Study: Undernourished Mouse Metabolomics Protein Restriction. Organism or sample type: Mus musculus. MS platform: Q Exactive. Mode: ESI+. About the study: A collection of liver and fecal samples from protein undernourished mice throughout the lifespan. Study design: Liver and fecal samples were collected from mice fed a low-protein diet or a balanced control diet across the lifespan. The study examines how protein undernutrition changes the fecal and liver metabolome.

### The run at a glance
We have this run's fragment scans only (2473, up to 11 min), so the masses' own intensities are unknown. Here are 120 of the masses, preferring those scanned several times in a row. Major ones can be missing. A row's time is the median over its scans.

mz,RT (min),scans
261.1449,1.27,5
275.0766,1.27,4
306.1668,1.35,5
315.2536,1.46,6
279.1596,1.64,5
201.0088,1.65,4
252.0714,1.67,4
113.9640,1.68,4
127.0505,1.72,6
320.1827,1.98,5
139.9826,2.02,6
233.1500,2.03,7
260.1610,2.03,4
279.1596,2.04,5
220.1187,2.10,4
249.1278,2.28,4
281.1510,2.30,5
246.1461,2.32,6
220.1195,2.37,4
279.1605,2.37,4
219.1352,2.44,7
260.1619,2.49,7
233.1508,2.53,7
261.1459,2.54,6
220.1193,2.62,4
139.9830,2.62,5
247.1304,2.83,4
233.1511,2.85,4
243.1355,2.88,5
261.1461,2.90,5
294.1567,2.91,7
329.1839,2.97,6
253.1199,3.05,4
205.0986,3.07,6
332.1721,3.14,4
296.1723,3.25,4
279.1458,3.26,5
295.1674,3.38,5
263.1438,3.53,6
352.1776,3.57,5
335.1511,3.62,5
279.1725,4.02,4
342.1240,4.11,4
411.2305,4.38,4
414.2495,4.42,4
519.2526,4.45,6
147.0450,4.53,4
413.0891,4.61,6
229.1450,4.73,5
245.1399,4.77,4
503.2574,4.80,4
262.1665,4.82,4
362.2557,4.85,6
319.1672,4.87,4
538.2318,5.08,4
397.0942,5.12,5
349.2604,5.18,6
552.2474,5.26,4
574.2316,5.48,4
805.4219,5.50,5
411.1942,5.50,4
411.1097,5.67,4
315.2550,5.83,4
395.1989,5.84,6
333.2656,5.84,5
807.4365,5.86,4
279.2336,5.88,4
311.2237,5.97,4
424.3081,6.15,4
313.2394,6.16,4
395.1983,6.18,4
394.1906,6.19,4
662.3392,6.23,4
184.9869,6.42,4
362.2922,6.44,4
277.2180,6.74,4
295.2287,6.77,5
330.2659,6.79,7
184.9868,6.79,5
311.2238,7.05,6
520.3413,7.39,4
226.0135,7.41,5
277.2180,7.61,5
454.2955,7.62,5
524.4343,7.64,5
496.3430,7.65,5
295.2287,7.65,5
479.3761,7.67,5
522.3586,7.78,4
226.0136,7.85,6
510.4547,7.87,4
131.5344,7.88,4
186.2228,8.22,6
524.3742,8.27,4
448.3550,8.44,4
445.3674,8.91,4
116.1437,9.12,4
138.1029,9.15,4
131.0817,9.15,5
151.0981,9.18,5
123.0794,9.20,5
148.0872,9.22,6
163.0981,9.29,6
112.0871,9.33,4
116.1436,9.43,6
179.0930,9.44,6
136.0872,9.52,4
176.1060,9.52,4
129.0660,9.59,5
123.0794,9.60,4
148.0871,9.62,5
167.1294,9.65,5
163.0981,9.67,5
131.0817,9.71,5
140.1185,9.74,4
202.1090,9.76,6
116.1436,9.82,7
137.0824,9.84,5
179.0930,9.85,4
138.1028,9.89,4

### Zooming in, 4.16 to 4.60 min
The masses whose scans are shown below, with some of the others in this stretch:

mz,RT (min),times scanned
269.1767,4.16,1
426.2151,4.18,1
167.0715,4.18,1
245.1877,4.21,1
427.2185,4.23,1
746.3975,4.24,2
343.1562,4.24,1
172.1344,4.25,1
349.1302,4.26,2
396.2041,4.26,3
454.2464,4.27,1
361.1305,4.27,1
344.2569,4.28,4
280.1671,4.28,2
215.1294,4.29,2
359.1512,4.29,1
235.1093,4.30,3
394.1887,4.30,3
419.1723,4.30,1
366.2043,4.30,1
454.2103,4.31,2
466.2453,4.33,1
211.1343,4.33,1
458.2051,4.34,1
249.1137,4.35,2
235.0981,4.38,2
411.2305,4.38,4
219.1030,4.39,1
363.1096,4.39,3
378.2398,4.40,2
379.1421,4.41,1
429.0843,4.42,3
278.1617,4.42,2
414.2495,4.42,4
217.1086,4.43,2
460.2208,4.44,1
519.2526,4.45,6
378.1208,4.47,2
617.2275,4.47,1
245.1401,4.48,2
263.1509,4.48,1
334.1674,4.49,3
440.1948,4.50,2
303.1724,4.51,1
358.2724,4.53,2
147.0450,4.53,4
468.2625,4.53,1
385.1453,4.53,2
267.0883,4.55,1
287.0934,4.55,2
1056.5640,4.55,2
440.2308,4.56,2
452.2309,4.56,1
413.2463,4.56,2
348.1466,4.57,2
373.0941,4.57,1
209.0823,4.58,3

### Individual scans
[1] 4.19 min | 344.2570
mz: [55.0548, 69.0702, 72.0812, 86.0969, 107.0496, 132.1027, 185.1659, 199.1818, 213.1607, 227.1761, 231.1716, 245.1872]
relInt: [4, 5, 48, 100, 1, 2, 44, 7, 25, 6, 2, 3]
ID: Likely formula C17H33N3O4 ([M+H]+, ion C17H34N3O4+).
Peak assignments:
69.0702 = C5H9+
72.0812 = C4H10N+
86.0969 = C5H12N+
185.1659 = C10H21N2O+ (loss of C7H13NO3)
199.1818 = C11H23N2O+ (loss of C6H11NO3)
213.1607 = C11H21N2O2+ (loss of C6H13NO2)
227.1761 = C12H23N2O2+ (loss of C5H11NO2)
Structure candidates for C17H33N3O4 [M+H]+, most likely first:
Val-Ile-Ile, CCC(C)C(NC(=O)C(NC(=O)C(N)C(C)C)C(C)CC)C(=O)O: 6%
Val-Ile-Leu, CCC(C)C(NC(=O)C(N)C(C)C)C(=O)NC(CC(C)C)C(=O)O: 4%
Val-Leu-Ile, CCC(C)C(NC(=O)C(CC(C)C)NC(=O)C(N)C(C)C)C(=O)O: 3%
none of these: 87%

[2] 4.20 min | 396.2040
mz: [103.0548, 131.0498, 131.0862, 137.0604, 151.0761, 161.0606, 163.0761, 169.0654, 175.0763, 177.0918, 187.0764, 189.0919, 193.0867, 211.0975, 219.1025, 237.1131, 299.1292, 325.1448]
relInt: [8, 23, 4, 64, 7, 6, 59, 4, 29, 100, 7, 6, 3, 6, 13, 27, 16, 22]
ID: Likely formula C20H26O7 ([M+NH4]+, ion C20H30NO7+).
Peak assignments:
103.0548 = C8H7+
131.0498 = C9H7O+
137.0604 = C8H9O2+
151.0761 = C9H11O2+
161.0606 = C10H9O2+
163.0761 = C10H11O2+
175.0763 = C11H11O2+
177.0918 = C11H13O2+
187.0764 = C12H11O2+
189.0919 = C12H13O2+
211.0975 = C11H15O4+ (loss of C9H15NO3)
219.1025 = C13H15O3+ (loss of C7H15NO4)
237.1131 = C13H17O4+ (loss of C7H13NO3)
299.1292 = C18H19O4+
325.1448 = C20H21O4+
Structure candidates for C20H26O7 [M+NH4]+, most likely first:
4,7,9,9'-Tetrahydroxy-3,3'-dimethoxy-8-O-4'-neolignan, COc1cc(C(O)C(CO)Oc2ccc(CCCO)cc2OC)ccc1O: 11%
7-hydroxysecoisolariciresinol, COc1cc(CC(CO)C(CO)C(O)c2ccc(O)c(OC)c2)ccc1O: 6%
none of these: 83%

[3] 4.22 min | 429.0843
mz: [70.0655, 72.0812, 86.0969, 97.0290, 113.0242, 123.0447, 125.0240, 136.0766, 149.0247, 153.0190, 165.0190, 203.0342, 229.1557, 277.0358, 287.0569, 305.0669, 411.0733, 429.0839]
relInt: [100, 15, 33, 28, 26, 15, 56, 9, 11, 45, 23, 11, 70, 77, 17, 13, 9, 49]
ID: Formula candidates: C13H23N2O10P2+ 0.13. Fragments with one fitting formula: 136.0766 C8H10NO+, 125.0240 C6H5O3+, 123.0447 C7H7O2+, 113.0242 C5H5O3+, 97.0290 C5H5O2+, 86.0969 C5H12N+, 72.0812 C4H10N+, 70.0655 C4H8N+. Commonly read as 86.0969 (leucine or isoleucine immonium), 70.0655 (proline immonium), though other structures fit.

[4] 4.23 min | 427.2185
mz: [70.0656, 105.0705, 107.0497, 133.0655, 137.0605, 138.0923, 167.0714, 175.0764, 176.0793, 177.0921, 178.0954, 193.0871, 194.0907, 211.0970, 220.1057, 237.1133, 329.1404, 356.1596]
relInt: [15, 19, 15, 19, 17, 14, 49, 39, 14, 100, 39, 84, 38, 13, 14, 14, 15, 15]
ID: Fragments with one fitting formula: 167.0714 C9H11O3+, 138.0923 C8H12NO+, 107.0497 C7H7O+, 105.0705 C8H9+, 70.0656 C4H8N+. Commonly read as 70.0656 (proline immonium), though other structures fit.

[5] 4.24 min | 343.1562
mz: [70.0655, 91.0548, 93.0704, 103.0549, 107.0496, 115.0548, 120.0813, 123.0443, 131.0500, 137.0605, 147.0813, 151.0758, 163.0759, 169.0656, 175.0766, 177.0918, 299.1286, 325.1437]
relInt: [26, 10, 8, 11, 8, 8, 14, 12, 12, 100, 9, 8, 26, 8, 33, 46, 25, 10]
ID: Elutes with scan 2, and together they fit one molecule, C20H26O7, as [M+NH4]+ there and [M+H-2H2O]+ here. So this ion is probably C20H23O5+.
Peak assignments:
91.0548 = C7H7+
93.0704 = C7H9+
103.0549 = C8H7+
107.0496 = C7H7O+
115.0548 = C9H7+
123.0443 = C7H7O2+
131.0500 = C9H7O+
137.0605 = C8H9O2+
147.0813 = C10H11O+ (loss of C10H12O4)
151.0758 = C9H11O2+ (loss of C11H12O3)
163.0759 = C10H11O2+ (loss of C10H12O3)
169.0656 = C12H9O+ (loss of C8H14O4)
175.0766 = C11H11O2+ (loss of C9H12O3)
177.0918 = C11H13O2+ (loss of C9H10O3)
299.1286 = C18H19O4+ (loss of C2H4O)

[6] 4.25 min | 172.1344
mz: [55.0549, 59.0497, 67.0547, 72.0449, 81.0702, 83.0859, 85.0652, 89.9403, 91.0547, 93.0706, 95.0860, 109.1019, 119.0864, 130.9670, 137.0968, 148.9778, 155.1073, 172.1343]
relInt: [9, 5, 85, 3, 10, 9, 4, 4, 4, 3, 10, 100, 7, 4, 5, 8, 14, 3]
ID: Composition C9H18NO2+; not identified further.
Peak assignments:
55.0549 = C4H7+ (loss of C5H11NO2)
59.0497 = C3H7O+ (loss of C6H11NO)
67.0547 = C5H7+ (loss of C4H11NO2)
81.0702 = C6H9+ (loss of C3H9NO2)
83.0859 = C6H11+ (loss of C3H7NO2)
91.0547 = C7H7+
95.0860 = C7H11+ (loss of C2H7NO2)
109.1019 = C8H13+ (loss of CH5NO2)
119.0864 = C9H11+ (loss of 2 H2O + NH3)
137.0968 = C9H13O+ (loss of H2O + NH3)
155.1073 = C9H15O2+ (loss of NH3)
172.1343 = C9H18NO2+ (precursor)

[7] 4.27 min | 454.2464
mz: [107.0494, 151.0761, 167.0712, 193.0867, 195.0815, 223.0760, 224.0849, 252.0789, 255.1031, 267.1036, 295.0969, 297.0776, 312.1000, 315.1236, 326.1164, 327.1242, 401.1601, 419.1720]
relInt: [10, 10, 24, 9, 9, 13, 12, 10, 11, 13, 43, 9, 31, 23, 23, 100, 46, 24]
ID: Fragments with one fitting formula: 107.0494 C7H7O+.

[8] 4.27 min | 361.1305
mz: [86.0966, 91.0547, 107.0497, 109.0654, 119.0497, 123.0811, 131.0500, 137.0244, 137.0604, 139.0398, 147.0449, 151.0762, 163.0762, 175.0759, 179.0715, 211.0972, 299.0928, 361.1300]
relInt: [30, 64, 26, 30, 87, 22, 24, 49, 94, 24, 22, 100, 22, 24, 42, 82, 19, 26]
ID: Fragments with one fitting formula: 139.0398 C7H7O3+, 123.0811 C8H11O+, 109.0654 C7H9O+, 107.0497 C7H7O+, 91.0547 C7H7+, 86.0966 C5H12N+. Commonly read as 91.0547 (benzyl or tropylium), 86.0966 (leucine or isoleucine immonium), though other structures fit.

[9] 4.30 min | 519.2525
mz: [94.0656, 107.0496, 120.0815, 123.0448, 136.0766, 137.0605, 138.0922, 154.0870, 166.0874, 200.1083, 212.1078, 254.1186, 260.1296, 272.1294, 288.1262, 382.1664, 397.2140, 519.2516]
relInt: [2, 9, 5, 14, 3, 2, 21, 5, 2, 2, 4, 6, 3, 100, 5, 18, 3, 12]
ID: Best ion formula, uncertain: C30H35N2O6+.
Peak assignments:
107.0496 = C7H7O+
120.0815 = C8H10N+
123.0448 = C7H7O2+
138.0922 = C8H12NO+
154.0870 = C8H12NO2+
212.1078 = C14H14NO+
254.1186 = C16H16NO2+
272.1294 = C16H18NO3+
382.1664 = C22H24NO5+ (loss of C8H11NO)
519.2516 = C30H35N2O6+ (precursor)

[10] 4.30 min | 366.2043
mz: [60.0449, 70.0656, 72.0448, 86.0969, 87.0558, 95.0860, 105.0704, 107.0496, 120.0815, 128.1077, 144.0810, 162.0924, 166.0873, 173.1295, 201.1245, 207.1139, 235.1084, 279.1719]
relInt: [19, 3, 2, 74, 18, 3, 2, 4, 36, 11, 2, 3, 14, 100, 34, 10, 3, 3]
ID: Likely formula C18H27N3O5 ([M+H]+, ion C18H28N3O5+).
Peak assignments:
60.0449 = C2H6NO+
86.0969 = C5H12N+
87.0558 = C3H7N2O+
120.0815 = C8H10N+
128.1077 = C7H14NO+
166.0873 = C9H12NO2+
173.1295 = C8H17N2O2+ (loss of C10H11NO3)
201.1245 = C9H17N2O3+ (loss of C9H11NO2)
207.1139 = C11H15N2O2+ (loss of C7H13NO3)
Structure candidates for C18H27N3O5 [M+H]+, most likely first:
Ile-Ser-Phe, CCC(C)C(N)C(=O)NC(CO)C(=O)NC(Cc1ccccc1)C(=O)O: 50%
Leu-Ser-Phe, CC(C)CC(N)C(=O)NC(CO)C(=O)NC(Cc1ccccc1)C(=O)O: 12%
none of these: 38%

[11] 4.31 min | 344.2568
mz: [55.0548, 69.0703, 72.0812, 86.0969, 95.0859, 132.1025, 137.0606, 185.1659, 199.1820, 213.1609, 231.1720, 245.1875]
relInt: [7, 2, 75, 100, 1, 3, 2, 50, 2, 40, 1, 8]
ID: Likely formula C17H33N3O4 ([M+H]+, ion C17H34N3O4+).
Peak assignments:
55.0548 = C4H7+
72.0812 = C4H10N+
86.0969 = C5H12N+
185.1659 = C10H21N2O+ (loss of C7H13NO3)
213.1609 = C11H21N2O2+ (loss of C6H13NO2)
245.1875 = C12H25N2O3+ (loss of C5H9NO)
Structure candidates for C17H33N3O4 [M+H]+, most likely first:
Val-Ile-Ile, CCC(C)C(NC(=O)C(NC(=O)C(N)C(C)C)C(C)CC)C(=O)O: 6%
Val-Ile-Leu, CCC(C)C(NC(=O)C(N)C(C)C)C(=O)NC(CC(C)C)C(=O)O: 4%
Val-Leu-Ile, CCC(C)C(NC(=O)C(CC(C)C)NC(=O)C(N)C(C)C)C(=O)O: 3%
none of these: 87%

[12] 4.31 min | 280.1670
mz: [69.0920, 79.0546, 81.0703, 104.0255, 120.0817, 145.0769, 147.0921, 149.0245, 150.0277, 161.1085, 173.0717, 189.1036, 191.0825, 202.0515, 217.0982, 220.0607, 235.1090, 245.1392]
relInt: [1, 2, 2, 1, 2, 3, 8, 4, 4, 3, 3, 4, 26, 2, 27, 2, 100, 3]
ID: Best ion formula, uncertain: C14H22N3O3+.
Peak assignments:
147.0921 = C9H11N2+ (loss of C5H11NO3)
189.1036 = C11H13N2O+ (loss of C3H9NO2)
191.0825 = C10H11N2O2+ (loss of C4H11NO)
217.0982 = C12H13N2O2+
235.1090 = C12H15N2O3+ (loss of C2H7N)

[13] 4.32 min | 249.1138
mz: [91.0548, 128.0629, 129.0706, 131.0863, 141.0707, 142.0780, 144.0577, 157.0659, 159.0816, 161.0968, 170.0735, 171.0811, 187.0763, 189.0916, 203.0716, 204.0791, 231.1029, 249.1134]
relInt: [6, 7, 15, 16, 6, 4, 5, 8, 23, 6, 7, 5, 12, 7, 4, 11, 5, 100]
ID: Composition C14H17O4+; not identified further.
Peak assignments:
91.0548 = C7H7+ (loss of C7H10O4)
128.0629 = C10H8+•
129.0706 = C10H9+ (loss of C4H8O4)
131.0863 = C10H11+ (loss of C4H6O4)
141.0707 = C11H9+ (loss of C3H8O4)
142.0780 = C11H10+•
144.0577 = C10H8O+•
157.0659 = C11H9O+ (loss of C3H8O3)
159.0816 = C11H11O+ (loss of C3H6O3)
161.0968 = C11H13O+ (loss of C3H4O3)
170.0735 = C12H10O+•
171.0811 = C12H11O+ (loss of C2H6O3)
187.0763 = C12H11O2+ (loss of C2H6O2)
189.0916 = C12H13O2+ (loss of C2H4O2)
203.0716 = C12H11O3+ (loss of C2H6O)
204.0791 = C12H12O3+•
231.1029 = C14H15O3+ (loss of H2O)
249.1134 = C14H17O4+ (precursor)

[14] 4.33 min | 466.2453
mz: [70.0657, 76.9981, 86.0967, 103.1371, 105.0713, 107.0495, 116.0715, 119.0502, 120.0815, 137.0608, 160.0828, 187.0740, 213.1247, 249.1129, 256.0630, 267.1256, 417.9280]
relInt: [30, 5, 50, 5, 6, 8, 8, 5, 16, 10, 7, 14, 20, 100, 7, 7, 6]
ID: Fragments with one fitting formula: 137.0608 C8H9O2+, 120.0815 C8H10N+, 116.0715 C5H10NO2+, 107.0495 C7H7O+, 86.0967 C5H12N+, 70.0657 C4H8N+. Commonly read as 120.0815 (phenylalanine immonium), 86.0967 (leucine or isoleucine immonium), 70.0657 (proline immonium), though other structures fit.

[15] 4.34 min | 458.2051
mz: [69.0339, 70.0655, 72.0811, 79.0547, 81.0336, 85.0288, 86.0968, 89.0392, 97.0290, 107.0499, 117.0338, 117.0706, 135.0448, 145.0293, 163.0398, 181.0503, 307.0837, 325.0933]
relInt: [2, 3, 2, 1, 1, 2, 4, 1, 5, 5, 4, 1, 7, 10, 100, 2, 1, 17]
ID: O=C(C=Cc1ccc(O)c(O)c1)OCC1OC(OC2CCCCC2O)C(O)C(O)C1O or a close isomer (C21H28O10, [M+NH4]+).
Peak assignments:
97.0290 = C5H5O2+
107.0499 = C7H7O+
135.0448 = C8H7O2+
145.0293 = C9H5O2+
163.0398 = C9H7O3+
325.0933 = C15H17O8+ (loss of C6H15NO2)

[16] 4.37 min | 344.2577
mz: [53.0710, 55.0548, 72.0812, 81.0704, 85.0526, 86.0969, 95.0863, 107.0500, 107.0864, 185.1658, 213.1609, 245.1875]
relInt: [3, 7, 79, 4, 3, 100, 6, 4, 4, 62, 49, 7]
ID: Likely formula C17H33N3O4 ([M+H]+, ion C17H34N3O4+). Class: Polypeptides.
Peak assignments:
55.0548 = C4H7+
72.0812 = C4H10N+
86.0969 = C5H12N+
95.0863 = C7H11+
185.1658 = C10H21N2O+ (loss of C7H13NO3)
213.1609 = C11H21N2O2+ (loss of C6H13NO2)
245.1875 = C12H25N2O3+ (loss of C5H9NO)
Structure candidates for C17H33N3O4 [M+H]+, most likely first:
Val-Ile-Ile, CCC(C)C(NC(=O)C(NC(=O)C(N)C(C)C)C(C)CC)C(=O)O: 6%
Val-Ile-Leu, CCC(C)C(NC(=O)C(N)C(C)C)C(=O)NC(CC(C)C)C(=O)O: 4%
Val-Leu-Ile, CCC(C)C(NC(=O)C(CC(C)C)NC(=O)C(N)C(C)C)C(=O)O: 3%
none of these: 87%

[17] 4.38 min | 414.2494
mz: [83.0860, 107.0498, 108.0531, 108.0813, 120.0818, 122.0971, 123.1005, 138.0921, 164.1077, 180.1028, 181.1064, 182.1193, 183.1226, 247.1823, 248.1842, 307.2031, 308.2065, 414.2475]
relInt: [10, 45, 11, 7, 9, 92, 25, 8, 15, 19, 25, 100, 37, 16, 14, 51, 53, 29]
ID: Best ion formula, uncertain: C24H33N2O4+. The selected precursor is its M+1 isotope peak.

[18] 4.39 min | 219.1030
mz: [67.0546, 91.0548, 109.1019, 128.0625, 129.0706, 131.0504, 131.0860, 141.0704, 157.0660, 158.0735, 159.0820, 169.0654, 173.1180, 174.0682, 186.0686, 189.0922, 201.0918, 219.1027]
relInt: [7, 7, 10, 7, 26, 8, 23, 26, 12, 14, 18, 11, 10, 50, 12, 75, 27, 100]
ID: Composition C13H15O3+; not identified further.
Peak assignments:
67.0546 = C5H7+ (loss of C8H8O3)
91.0548 = C7H7+ (loss of C6H8O3)
129.0706 = C10H9+ (loss of C3H6O3)
131.0504 = C9H7O+ (loss of C4H8O2)
131.0860 = C10H11+ (loss of C3H4O3)
141.0704 = C11H9+ (loss of C2H6O3)
157.0660 = C11H9O+ (loss of C2H6O2)
158.0735 = C11H10O+•
159.0820 = C11H11O+ (loss of C2H4O2)
169.0654 = C12H9O+
174.0682 = C11H10O2+•
186.0686 = C12H10O2+•
189.0922 = C12H13O2+ (loss of CH2O)
201.0918 = C13H13O2+ (loss of H2O)
219.1027 = C13H15O3+ (precursor)

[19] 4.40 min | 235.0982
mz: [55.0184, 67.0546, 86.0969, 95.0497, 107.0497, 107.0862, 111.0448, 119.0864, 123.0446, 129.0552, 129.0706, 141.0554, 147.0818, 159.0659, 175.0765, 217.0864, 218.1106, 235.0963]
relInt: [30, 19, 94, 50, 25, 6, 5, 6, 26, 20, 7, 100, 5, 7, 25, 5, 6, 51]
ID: Neutral losses: C2H4O2 to 175.0765. Fragments with one fitting formula: 141.0554 C7H9O3+, 129.0706 C10H9+, 129.0552 C6H9O3+, 123.0446 C7H7O2+, 119.0864 C9H11+, 107.0862 C8H11+, 107.0497 C7H7O+, 95.0497 C6H7O+, 67.0546 C5H7+, 55.0184 C3H3O+.

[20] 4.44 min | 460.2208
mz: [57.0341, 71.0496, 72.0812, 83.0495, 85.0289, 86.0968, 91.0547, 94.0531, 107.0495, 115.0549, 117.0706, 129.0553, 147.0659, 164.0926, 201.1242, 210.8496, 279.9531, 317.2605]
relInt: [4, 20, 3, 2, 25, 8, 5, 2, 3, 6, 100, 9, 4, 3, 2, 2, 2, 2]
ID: Composition C21H34NO10+; not identified further. Class: Fatty Acyls.
Peak assignments:
71.0496 = C4H7O+
85.0289 = C4H5O2+
91.0547 = C7H7+
115.0549 = C9H7+
117.0706 = C9H9+
129.0553 = C6H9O3+
147.0659 = C6H11O4+

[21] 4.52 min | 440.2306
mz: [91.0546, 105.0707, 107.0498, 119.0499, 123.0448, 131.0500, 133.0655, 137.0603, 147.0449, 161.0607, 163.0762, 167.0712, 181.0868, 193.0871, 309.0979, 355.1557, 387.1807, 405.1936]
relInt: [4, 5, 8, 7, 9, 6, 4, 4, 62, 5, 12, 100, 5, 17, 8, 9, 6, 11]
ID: Tentatively 5,5'-Dimethoxysecoisolariciresinol, COc1cc(CC(CO)C(CO)Cc2cc(OC)c(O)c(OC)c2)cc(OC)c1O (C22H30O8, [M+NH4]+).
Peak assignments:
105.0707 = C8H9+
107.0498 = C7H7O+
119.0499 = C8H7O+
123.0448 = C7H7O2+
131.0500 = C9H7O+
147.0449 = C9H7O2+
161.0607 = C10H9O2+
163.0762 = C10H11O2+
167.0712 = C9H11O3+
181.0868 = C10H13O3+
193.0871 = C11H13O3+
309.0979 = C15H17O7+ (loss of C7H17NO)
355.1557 = C21H23O5+
387.1807 = C22H27O6+ (loss of 2 H2O + NH3)
405.1936 = C22H29O7+ (loss of H2O + NH3)
Structure candidates for C22H30O8 [M+NH4]+, most likely first:
5,5'-Dimethoxysecoisolariciresinol, COc1cc(CC(CO)C(CO)Cc2cc(OC)c(O)c(OC)c2)cc(OC)c1O: 51%
none of these: 49%

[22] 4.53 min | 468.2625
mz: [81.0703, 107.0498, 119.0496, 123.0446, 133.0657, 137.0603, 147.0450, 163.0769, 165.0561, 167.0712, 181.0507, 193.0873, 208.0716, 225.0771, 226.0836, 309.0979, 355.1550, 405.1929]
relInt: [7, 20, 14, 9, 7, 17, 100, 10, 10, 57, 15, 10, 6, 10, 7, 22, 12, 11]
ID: Best ion formula, uncertain: C24H38NO8+.
Peak assignments:
81.0703 = C6H9+
107.0498 = C7H7O+
119.0496 = C8H7O+
123.0446 = C7H7O2+
133.0657 = C9H9O+
137.0603 = C8H9O2+
147.0450 = C9H7O2+
163.0769 = C10H11O2+
165.0561 = C9H9O3+
167.0712 = C9H11O3+
181.0507 = C9H9O4+
193.0873 = C11H13O3+
225.0771 = C11H13O5+
309.0979 = C15H17O7+ (loss of C9H21NO)
355.1550 = C21H23O5+
405.1929 = C22H29O7+

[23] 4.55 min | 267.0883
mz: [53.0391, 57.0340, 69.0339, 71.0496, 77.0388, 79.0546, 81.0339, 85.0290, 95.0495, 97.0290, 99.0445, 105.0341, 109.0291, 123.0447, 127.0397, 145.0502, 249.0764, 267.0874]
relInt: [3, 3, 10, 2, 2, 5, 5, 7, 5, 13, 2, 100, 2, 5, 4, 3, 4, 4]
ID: Level 3: related to the [M+H]+ ion of 4,6-O-Benzylidene-D-glucopyranose, OC1OC2COC(c3ccccc3)OC2C(O)C1O, with -H2 (-2.0157 Da). Likely C13H14O6, observed as [M+H]+. Treat the relationship as a lead only.
Peak assignments:
57.0340 = C3H5O+
69.0339 = C4H5O+ (loss of C9H10O5)
77.0388 = C6H5+ (loss of C7H10O6)
79.0546 = C6H7+ (loss of C7H8O6)
81.0339 = C5H5O+ (loss of C8H10O5)
85.0290 = C4H5O2+ (loss of C9H10O4)
97.0290 = C5H5O2+ (loss of C8H10O4)
99.0445 = C5H7O2+ (loss of C8H8O4)
105.0341 = C7H5O+ (loss of C6H10O5)
127.0397 = C6H7O3+ (loss of C7H8O3)
145.0502 = C6H9O4+ (loss of C7H6O2)
249.0764 = C13H13O5+ (loss of H2O)
267.0874 = C13H15O6+ (precursor)

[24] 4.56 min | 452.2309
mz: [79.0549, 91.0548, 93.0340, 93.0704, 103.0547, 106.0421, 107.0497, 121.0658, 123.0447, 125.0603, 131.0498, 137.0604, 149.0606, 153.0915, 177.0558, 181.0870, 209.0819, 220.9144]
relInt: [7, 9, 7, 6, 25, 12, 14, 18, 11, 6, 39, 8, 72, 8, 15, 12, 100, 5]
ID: Likely formula C23H30O8 ([M+NH4]+, ion C23H34NO8+).
Peak assignments:
79.0549 = C6H7+
91.0548 = C7H7+
93.0340 = C6H5O+
93.0704 = C7H9+
103.0547 = C8H7+
106.0421 = C7H6O+•
107.0497 = C7H7O+
121.0658 = C8H9O+
123.0447 = C7H7O2+
125.0603 = C7H9O2+
131.0498 = C9H7O+
137.0604 = C8H9O2+
149.0606 = C9H9O2+
153.0915 = C9H13O2+
177.0558 = C10H9O3+
181.0870 = C10H13O3+
209.0819 = C11H13O4+
Structure candidates for C23H30O8 [M+NH4]+, most likely first:
Myristicanol A, COc1cc(C(O)C(C)Oc2c(OC)cc(C=CCO)cc2OC)cc(OC)c1OC: 19%
COc1cc(C(OC)C(C)Oc2c(OC)cc(C=CCO)cc2OC)cc(OC)c1O (in silico): 13%
COCC=Cc1cc(OC)c(OC(CO)C(OC)c2cc(O)cc(OC)c2)c(OC)c1: 4%
none of these: 64%

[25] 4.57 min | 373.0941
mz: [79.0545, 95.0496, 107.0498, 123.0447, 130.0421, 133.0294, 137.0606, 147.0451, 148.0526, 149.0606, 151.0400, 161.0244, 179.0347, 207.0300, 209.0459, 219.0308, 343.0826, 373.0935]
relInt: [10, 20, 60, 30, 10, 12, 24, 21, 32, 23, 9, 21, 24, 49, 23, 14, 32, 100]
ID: Ion C19H17O8+; neutral C19H16O8, RDBE 12; structure open.
Peak assignments:
79.0545 = C6H7+
95.0496 = C6H7O+
107.0498 = C7H7O+
123.0447 = C7H7O2+
130.0421 = C9H6O+•
133.0294 = C8H5O2+
137.0606 = C8H9O2+
147.0451 = C9H7O2+
148.0526 = C9H8O2+•
149.0606 = C9H9O2+
151.0400 = C8H7O3+
161.0244 = C9H5O3+
179.0347 = C9H7O4+ (loss of C10H10O4)
207.0300 = C10H7O5+ (loss of C9H10O3)
209.0459 = C10H9O5+ (loss of C9H8O3)
219.0308 = C11H7O5+ (loss of C8H10O3)
343.0826 = C18H15O7+ (loss of CH2O)
373.0935 = C19H17O8+ (precursor)

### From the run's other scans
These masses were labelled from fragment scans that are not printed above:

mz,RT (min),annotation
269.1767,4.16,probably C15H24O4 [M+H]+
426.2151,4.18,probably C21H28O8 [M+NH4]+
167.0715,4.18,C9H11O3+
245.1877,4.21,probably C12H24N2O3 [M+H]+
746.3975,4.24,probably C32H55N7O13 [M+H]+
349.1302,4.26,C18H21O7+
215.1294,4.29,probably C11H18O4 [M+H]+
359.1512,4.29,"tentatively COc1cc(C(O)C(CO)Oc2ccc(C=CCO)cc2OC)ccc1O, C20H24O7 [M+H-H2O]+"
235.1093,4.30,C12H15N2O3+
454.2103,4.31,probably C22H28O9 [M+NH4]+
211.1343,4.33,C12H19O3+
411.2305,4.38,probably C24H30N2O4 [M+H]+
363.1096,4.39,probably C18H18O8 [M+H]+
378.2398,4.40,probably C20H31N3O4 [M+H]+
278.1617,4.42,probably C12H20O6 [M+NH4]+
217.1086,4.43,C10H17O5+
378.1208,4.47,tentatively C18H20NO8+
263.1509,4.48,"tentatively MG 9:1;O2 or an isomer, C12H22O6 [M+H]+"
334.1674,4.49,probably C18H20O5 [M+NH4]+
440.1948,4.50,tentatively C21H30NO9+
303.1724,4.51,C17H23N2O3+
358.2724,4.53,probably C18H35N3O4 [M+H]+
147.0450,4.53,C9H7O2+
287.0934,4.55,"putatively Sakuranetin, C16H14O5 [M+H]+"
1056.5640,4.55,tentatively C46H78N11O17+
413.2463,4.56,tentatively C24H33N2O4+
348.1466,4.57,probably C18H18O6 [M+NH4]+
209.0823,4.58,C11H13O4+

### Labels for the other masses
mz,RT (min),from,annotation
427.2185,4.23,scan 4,unknown
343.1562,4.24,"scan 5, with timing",probably [M+H-2H2O]+ of the molecule that gives 396.2041 (C20H26O7)
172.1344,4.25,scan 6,C9H18NO2+
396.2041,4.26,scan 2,probably C20H26O7 [M+NH4]+
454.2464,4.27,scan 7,unknown
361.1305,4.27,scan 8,unknown
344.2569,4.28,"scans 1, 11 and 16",probably C17H33N3O4 [M+H]+
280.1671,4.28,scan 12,tentatively C14H22N3O3+
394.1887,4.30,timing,probably [M+NH4]+ of the molecule that gives 359.1512 (tentatively COc1cc(C(O)C(CO)Oc2ccc(C=CCO)cc2OC)ccc1O)
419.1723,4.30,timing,probably [M+H-H2O]+ of the molecule that gives 454.2103 (C22H28O9)
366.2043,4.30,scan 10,probably C18H27N3O5 [M+H]+
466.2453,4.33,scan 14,unknown
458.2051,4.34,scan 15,"O=C(C=Cc1ccc(O)c(O)c1)OCC1OC(OC2CCCCC2O)C(O)C(O)C1O or an isomer, C21H28O10 [M+NH4]+"
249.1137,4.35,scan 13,C14H17O4+
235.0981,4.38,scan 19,unknown
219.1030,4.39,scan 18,C13H15O3+
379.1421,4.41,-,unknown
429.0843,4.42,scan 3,unknown
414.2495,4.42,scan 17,perhaps an isotope peak of C24H33N2O4+
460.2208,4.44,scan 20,C21H34NO10+
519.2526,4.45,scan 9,tentatively C30H35N2O6+
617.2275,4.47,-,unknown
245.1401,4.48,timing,probably [M+H-H2O]+ of the molecule that gives 263.1509 (tentatively MG 9:1;O2 or an isomer)
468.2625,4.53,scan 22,tentatively C24H38NO8+
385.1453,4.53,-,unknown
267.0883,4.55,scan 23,probably C13H14O6 [M+H]+
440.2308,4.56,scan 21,"tentatively 5,5'-Dimethoxysecoisolariciresinol, C22H30O8 [M+NH4]+"
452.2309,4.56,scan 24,probably C23H30O8 [M+NH4]+
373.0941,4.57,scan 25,C19H17O8+

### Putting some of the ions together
- At 4.26 min, 2 masses probably come from one molecule, C20H26O7: 396.2041 [M+NH4]+ and 343.1562 [M+H-2H2O]+.
- At 4.29 min, 2 masses probably come from one molecule, tentatively COc1cc(C(O)C(CO)Oc2ccc(C=CCO)cc2OC)ccc1O (C20H24O7): 359.1512 [M+H-H2O]+ and 394.1887 [M+NH4]+.
- At 4.31 min, 2 masses probably come from one molecule, C22H28O9: 454.2103 [M+NH4]+ and 419.1723 [M+H-H2O]+.
- At 4.48 min, 2 masses probably come from one molecule, tentatively MG 9:1;O2 or an isomer (C12H22O6): 263.1509 [M+H]+ and 245.1401 [M+H-H2O]+.